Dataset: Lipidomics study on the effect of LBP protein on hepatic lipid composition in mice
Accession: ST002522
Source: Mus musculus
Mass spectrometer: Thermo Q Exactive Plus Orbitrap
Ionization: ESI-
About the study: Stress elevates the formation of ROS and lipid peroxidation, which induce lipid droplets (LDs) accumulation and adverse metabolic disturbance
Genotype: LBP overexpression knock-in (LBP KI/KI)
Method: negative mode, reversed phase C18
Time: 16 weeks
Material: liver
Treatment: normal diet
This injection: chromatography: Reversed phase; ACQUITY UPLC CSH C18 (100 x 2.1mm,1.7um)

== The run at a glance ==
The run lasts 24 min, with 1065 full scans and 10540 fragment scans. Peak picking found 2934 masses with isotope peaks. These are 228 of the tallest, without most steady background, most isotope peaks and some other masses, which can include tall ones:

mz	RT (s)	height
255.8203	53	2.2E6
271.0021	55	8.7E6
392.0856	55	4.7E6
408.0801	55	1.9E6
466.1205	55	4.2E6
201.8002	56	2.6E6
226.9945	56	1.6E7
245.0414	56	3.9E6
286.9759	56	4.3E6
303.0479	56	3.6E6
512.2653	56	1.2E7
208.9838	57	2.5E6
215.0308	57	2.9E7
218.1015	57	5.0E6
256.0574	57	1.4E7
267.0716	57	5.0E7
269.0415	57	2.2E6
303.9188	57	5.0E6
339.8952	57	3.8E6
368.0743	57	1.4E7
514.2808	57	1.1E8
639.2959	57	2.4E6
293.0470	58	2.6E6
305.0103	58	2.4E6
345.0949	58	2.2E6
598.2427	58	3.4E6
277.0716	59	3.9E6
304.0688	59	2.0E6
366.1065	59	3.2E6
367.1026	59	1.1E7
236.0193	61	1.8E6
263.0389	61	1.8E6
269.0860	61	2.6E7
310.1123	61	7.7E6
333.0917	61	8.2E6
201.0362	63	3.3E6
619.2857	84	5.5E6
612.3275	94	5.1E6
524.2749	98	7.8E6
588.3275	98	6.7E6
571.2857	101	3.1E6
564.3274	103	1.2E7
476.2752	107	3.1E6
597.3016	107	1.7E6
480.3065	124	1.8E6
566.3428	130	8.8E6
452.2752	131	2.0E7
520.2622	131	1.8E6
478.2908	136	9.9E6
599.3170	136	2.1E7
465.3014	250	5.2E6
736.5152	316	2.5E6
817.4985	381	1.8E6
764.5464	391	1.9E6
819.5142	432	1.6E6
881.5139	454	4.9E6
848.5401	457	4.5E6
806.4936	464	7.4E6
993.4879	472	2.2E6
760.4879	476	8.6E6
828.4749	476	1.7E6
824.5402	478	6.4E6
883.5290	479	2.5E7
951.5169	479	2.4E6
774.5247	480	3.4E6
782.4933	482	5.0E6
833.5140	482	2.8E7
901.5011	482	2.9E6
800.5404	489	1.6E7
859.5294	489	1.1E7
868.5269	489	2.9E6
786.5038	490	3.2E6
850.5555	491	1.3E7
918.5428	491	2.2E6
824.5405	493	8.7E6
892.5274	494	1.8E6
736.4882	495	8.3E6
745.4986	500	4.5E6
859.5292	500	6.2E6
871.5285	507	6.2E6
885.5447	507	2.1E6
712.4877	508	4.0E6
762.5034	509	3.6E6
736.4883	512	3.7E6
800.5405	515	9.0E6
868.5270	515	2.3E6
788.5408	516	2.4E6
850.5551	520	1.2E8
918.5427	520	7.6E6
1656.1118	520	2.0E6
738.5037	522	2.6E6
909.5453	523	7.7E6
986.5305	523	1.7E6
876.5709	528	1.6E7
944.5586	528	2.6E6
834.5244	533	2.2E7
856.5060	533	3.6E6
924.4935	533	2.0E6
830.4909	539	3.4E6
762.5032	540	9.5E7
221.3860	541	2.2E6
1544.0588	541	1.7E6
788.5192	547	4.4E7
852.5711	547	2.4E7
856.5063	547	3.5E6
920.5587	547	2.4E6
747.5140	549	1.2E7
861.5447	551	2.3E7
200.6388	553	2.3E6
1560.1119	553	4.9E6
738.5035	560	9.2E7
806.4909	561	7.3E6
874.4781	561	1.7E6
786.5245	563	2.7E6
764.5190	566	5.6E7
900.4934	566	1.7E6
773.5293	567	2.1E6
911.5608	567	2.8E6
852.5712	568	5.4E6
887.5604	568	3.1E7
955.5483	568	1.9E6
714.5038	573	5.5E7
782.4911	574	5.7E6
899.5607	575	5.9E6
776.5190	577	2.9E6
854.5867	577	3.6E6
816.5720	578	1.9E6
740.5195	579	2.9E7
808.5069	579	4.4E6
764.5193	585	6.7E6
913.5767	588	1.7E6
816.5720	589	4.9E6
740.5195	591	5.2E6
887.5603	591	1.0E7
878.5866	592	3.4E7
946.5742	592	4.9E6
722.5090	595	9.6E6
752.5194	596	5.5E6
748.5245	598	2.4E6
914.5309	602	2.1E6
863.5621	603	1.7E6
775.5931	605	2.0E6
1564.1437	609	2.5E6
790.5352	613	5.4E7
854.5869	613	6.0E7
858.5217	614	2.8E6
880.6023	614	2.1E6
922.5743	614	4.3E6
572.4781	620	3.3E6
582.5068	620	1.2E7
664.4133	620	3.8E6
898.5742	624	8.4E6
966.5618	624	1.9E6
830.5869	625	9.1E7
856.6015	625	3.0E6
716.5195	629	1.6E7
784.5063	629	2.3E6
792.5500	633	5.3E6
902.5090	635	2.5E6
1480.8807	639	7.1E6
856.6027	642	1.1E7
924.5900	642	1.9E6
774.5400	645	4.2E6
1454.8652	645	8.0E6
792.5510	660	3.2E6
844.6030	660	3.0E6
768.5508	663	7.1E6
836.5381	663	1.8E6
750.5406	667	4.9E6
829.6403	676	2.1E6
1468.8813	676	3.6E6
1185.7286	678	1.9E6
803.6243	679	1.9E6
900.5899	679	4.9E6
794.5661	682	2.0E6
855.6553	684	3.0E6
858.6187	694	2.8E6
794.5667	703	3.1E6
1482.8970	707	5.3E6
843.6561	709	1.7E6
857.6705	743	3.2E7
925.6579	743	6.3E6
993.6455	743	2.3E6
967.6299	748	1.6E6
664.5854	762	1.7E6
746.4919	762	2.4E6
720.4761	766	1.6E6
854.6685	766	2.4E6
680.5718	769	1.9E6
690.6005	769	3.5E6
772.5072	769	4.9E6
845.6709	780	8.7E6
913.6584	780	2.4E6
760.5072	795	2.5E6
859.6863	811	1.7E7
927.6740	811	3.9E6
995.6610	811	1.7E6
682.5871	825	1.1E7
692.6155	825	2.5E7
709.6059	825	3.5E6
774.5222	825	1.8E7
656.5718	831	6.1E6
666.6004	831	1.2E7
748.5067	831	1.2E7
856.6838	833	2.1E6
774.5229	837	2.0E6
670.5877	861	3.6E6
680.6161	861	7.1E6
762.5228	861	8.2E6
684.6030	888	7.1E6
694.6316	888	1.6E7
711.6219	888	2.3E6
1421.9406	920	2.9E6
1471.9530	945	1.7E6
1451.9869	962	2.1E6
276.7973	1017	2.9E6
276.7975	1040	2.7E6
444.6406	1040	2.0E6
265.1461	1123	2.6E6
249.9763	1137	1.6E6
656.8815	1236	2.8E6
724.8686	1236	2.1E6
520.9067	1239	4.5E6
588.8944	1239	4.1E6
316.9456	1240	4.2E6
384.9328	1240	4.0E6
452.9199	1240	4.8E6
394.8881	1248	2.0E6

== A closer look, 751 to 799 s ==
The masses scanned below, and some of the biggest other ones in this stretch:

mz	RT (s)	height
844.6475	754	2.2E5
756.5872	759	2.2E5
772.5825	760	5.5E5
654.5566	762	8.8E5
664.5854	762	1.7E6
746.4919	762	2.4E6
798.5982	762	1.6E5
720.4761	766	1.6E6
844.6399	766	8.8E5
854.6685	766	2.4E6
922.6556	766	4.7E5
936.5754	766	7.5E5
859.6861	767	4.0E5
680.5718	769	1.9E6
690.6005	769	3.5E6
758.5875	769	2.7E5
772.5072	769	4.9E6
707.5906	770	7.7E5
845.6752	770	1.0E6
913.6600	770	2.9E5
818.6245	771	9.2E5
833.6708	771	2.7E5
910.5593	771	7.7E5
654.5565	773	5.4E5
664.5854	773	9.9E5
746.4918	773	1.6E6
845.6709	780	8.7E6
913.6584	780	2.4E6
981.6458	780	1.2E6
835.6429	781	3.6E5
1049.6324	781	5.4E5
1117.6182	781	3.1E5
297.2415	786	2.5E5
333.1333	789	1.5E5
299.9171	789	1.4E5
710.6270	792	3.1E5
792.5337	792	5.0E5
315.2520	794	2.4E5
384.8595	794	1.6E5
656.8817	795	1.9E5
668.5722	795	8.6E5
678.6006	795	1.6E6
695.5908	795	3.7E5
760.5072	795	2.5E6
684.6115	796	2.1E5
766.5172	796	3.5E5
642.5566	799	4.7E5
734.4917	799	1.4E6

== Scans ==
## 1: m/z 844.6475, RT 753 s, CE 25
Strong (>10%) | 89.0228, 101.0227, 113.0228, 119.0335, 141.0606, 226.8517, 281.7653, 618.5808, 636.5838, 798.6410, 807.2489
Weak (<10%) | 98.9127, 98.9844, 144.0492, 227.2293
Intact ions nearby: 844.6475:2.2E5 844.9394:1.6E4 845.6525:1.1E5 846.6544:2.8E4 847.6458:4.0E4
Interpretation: Composition C47H90NO11-; not identified further.
Peaks:
  m/z 89.0228 C3H5O3-
  m/z 101.0227 C4H5O3-
  m/z 113.0228 C5H5O3-
  m/z 119.0335 C4H7O4-
  m/z 798.6410 C46H88NO9-

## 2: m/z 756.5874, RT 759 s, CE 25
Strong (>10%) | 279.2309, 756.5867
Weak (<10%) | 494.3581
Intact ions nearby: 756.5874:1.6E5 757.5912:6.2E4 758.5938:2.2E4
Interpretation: Likely the lipid PE O-38:2 (C43H84NO7P, [M-H]-).
Peaks:
  m/z 279.2309 C18H31O2-
  m/z 494.3581 C25H53NO6P-
  m/z 756.5867 C43H83NO7P- (precursor)

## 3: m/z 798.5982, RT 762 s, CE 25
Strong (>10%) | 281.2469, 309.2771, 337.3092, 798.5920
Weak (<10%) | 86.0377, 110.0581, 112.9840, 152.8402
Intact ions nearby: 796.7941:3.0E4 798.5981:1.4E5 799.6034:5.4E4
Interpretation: C45H85NO8P-; most likely C45H86NO8P as [M-H]-. No structure assigned. Likely class: Glycerophospholipids.
Peaks:
  m/z 281.2469 C18H33O2-
  m/z 309.2771 C20H37O2-
  m/z 337.3092 C22H41O2-
  m/z 798.5920 C45H85NO8P- (precursor)

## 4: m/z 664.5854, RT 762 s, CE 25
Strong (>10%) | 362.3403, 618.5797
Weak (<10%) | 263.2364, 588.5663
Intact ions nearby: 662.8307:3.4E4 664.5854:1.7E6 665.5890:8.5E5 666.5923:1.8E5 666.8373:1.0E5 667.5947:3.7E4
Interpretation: Composition C41H78NO5-; not identified further.
Peaks:
  m/z 263.2364 C18H31O-
  m/z 362.3403 C24H44NO-
  m/z 588.5663 C39H74NO2-
  m/z 618.5797 C40H76NO3-

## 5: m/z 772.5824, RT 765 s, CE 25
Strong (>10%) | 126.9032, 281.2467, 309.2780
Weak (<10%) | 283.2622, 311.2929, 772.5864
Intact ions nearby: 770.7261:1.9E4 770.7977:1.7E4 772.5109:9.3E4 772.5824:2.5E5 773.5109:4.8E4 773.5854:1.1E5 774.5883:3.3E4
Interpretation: Best ion formula, uncertain: C43H83NO8P-. Much of the strong signal is not assigned to this ion.

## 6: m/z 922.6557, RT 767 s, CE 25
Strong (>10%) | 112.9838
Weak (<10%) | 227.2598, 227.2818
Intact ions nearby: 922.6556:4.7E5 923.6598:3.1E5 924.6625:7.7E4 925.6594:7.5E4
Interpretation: Composition C50H93NNaO12-; not identified further. This ion alone may not settle the call.
Peaks:
  m/z 112.9838 C2H2NaO4-

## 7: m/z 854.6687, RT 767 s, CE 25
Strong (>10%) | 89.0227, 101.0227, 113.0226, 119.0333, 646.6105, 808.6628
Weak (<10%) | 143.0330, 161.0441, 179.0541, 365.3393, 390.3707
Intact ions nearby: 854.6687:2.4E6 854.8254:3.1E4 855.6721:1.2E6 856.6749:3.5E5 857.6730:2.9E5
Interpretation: Composition C49H92NO10-; not identified further.
Peaks:
  m/z 119.0333 C4H7O4-
  m/z 143.0330 C6H7O4-
  m/z 161.0441 C6H9O5-
  m/z 179.0541 C6H11O6-
  m/z 365.3393 C24H45O2-
  m/z 390.3707 C26H48NO-
  m/z 646.6105 C42H80NO3-
  m/z 808.6628 C48H90NO8-

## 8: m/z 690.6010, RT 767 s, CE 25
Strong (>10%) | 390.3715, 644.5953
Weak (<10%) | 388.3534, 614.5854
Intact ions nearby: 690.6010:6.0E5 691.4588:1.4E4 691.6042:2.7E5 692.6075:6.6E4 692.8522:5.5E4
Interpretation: Composition C43H80NO5-; not identified further.
Peaks:
  m/z 390.3715 C26H48NO-
  m/z 614.5854 C41H76NO2-
  m/z 644.5953 C42H78NO3-

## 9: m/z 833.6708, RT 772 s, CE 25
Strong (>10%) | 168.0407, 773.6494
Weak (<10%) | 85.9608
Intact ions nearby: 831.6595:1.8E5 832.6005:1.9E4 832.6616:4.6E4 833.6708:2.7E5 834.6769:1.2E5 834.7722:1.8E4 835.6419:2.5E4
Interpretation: Fragments are those of a sphingomyelin. Mass fits SM 40:0;O2, C45H93N2O6P, as [M+HCOO]-.
Peaks:
  m/z 168.0407 C8H8O4-•
  m/z 773.6494 C44H90N2O6P-

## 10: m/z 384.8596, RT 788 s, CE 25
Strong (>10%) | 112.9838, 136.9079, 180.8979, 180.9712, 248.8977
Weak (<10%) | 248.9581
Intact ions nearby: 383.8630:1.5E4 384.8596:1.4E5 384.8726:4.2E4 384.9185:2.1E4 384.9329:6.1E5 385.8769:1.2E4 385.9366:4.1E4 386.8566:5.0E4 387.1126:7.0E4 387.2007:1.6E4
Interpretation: Likely inorganic or metal-containing ion. The spectrum may be mixed.

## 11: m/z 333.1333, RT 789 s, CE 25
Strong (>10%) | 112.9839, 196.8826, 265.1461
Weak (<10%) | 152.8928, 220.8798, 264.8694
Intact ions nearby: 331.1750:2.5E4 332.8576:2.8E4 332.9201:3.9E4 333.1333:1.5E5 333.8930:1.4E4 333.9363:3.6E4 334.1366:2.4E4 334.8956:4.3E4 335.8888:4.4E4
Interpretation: Best ion formula, uncertain: C13H26NaO6S-. This ion alone may not settle the call.
Peaks:
  m/z 112.9839 C2H2NaO4-
  m/z 265.1461 C12H25O4S-

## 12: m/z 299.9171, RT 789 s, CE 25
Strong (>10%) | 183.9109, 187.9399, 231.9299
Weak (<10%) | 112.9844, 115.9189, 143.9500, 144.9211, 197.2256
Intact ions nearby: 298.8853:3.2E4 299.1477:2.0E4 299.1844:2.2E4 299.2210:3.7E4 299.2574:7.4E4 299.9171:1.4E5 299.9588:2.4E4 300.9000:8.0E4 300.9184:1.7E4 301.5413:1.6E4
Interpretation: Likely inorganic or metal-containing ion.

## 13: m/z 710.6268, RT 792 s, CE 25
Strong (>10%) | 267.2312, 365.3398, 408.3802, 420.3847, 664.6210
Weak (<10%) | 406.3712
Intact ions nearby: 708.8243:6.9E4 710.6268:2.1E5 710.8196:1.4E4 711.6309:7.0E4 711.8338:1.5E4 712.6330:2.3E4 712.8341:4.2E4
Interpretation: Composition C43H84NO6-; not identified further.
Peaks:
  m/z 267.2312 C17H31O2-
  m/z 365.3398 C24H45O2-
  m/z 664.6210 C42H82NO4-

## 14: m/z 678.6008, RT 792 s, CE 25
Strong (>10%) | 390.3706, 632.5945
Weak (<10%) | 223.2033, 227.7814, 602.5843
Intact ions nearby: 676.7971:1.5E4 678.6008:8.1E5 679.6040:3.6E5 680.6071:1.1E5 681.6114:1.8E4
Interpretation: Composition C42H80NO5-; not identified further.
Peaks:
  m/z 390.3706 C26H48NO-
  m/z 602.5843 C40H76NO2-
  m/z 632.5945 C41H78NO3-

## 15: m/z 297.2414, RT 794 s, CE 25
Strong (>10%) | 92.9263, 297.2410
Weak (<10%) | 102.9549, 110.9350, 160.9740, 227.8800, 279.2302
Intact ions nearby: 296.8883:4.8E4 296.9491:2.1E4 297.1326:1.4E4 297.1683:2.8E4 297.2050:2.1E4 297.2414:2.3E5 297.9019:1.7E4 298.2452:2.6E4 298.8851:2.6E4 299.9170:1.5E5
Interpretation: Likely inorganic or metal-containing ion.

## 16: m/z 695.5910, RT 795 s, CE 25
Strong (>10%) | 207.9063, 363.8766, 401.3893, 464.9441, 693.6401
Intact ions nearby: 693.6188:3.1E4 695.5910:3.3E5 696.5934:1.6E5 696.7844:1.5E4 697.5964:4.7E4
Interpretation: Appears at about the same time as scan 14, and the two masses fit one molecule, C41H79NO3, as [M+HCOO]- there and [M+NO3]- here. Without that clue: Likely inorganic or metal-containing ion.

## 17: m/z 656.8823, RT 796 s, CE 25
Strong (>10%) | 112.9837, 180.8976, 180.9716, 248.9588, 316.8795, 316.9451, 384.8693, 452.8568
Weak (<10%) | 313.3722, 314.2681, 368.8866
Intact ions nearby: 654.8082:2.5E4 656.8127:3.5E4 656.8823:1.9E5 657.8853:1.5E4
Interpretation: Likely inorganic or metal-containing ion.

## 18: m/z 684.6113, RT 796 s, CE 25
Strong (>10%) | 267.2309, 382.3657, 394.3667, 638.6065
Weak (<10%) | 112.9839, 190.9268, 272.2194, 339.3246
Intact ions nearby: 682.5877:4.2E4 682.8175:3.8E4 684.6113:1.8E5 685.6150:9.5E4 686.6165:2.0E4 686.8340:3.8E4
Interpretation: Composition C41H82NO6-; not identified further. Likely class: Sphingolipids.
Peaks:
  m/z 267.2309 C17H31O2-
  m/z 339.3246 C22H43O2-
  m/z 382.3657 C24H48NO2-
  m/z 394.3667 C25H48NO2-
  m/z 638.6065 C40H80NO4-

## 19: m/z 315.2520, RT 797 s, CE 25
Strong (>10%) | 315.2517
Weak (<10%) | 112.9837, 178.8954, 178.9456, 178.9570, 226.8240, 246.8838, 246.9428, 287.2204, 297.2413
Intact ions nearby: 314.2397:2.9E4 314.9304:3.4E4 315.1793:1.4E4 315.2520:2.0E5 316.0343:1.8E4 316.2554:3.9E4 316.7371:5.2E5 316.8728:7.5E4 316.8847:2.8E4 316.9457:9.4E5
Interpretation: Precursor loses H2O to 297.2413, C2H4 to 287.2204.

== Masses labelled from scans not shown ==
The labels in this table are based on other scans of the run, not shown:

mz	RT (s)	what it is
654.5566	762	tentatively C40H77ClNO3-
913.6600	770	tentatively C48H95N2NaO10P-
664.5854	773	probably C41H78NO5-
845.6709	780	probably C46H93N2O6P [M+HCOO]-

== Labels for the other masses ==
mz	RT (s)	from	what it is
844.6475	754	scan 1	C47H90NO11-
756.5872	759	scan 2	likely PE O-38:2, C43H84NO7P [M-H]-
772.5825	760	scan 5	tentatively C43H83NO8P- (the spectrum may be mixed)
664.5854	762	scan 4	C41H78NO5-
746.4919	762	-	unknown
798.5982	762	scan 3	probably C45H86NO8P [M-H]-
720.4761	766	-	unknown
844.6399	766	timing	probably [M+Cl]- of the molecule that gives 854.6685 (C48H91NO8)
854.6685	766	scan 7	C49H92NO10-, which with 844.6399 and 922.6556 fits [M+HCOO]- of C48H91NO8
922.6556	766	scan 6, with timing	probably [M+HCOO+HCOONa]- of the molecule that gives 854.6685 (C48H91NO8)
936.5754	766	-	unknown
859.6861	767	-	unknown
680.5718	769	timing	probably [M+Cl]- of the molecule that gives 690.6005 (C42H79NO3)
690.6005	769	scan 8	C43H80NO5-, which with 680.5718, 707.5906 and 758.5875 fits [M+HCOO]- of C42H79NO3
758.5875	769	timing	probably [M+HCOO+HCOONa]- of the molecule that gives 690.6005 (C42H79NO3)
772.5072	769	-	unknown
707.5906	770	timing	probably [M+NO3]- of the molecule that gives 690.6005 (C42H79NO3)
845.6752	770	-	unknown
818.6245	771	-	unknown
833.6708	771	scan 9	SM 40:0;O2, C45H93N2O6P [M+HCOO]-
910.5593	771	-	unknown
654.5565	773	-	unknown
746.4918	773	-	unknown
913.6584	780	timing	probably [M+HCOO+HCOONa]- of the molecule that gives 845.6709 (C46H93N2O6P)
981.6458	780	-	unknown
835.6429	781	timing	probably [M+Cl]- of the molecule that gives 845.6709 (C46H93N2O6P)
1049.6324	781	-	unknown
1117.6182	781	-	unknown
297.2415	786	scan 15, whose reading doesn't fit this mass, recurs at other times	unknown (perhaps background, or a peak's tail)
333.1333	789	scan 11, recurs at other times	tentatively C13H26NaO6S- (perhaps background, or a peak's tail)
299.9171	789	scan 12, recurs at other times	probably an inorganic or metal-containing ion (perhaps background, or a peak's tail)
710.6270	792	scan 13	C43H84NO6-
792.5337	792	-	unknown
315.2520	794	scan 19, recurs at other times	unknown (perhaps background, or a peak's tail)
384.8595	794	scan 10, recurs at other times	probably an inorganic or metal-containing ion (perhaps background, or a peak's tail)
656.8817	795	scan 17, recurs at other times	probably an inorganic or metal-containing ion (perhaps background, or a peak's tail)
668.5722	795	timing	probably [M+Cl]- of the molecule that gives 678.6006 (C41H79NO3)
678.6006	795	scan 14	C42H80NO5-, which with 668.5722 and 695.5908 fits [M+HCOO]- of C41H79NO3
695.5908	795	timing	probably [M+NO3]- of the molecule that gives 678.6006 (C41H79NO3)
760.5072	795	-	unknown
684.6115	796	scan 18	C41H82NO6-
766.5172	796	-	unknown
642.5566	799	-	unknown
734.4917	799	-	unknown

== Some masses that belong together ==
- At 766 s, 3 masses probably come from one molecule, C48H91NO8: 854.6685 [M+HCOO]-, 844.6399 [M+Cl]- and 922.6556 [M+HCOO+HCOONa]-.
- At 769 s, 4 masses probably come from one molecule, C42H79NO3: 690.6005 [M+HCOO]-, 680.5718 [M+Cl]-, 707.5906 [M+NO3]- and 758.5875 [M+HCOO+HCOONa]-.
- At 780 s, 3 masses probably come from one molecule, C46H93N2O6P: 845.6709 [M+HCOO]-, 835.6429 [M+Cl]- and 913.6584 [M+HCOO+HCOONa]-.
- At 795 s, 3 masses probably come from one molecule, C41H79NO3: 678.6006 [M+HCOO]-, 668.5722 [M+Cl]- and 695.5908 [M+NO3]-.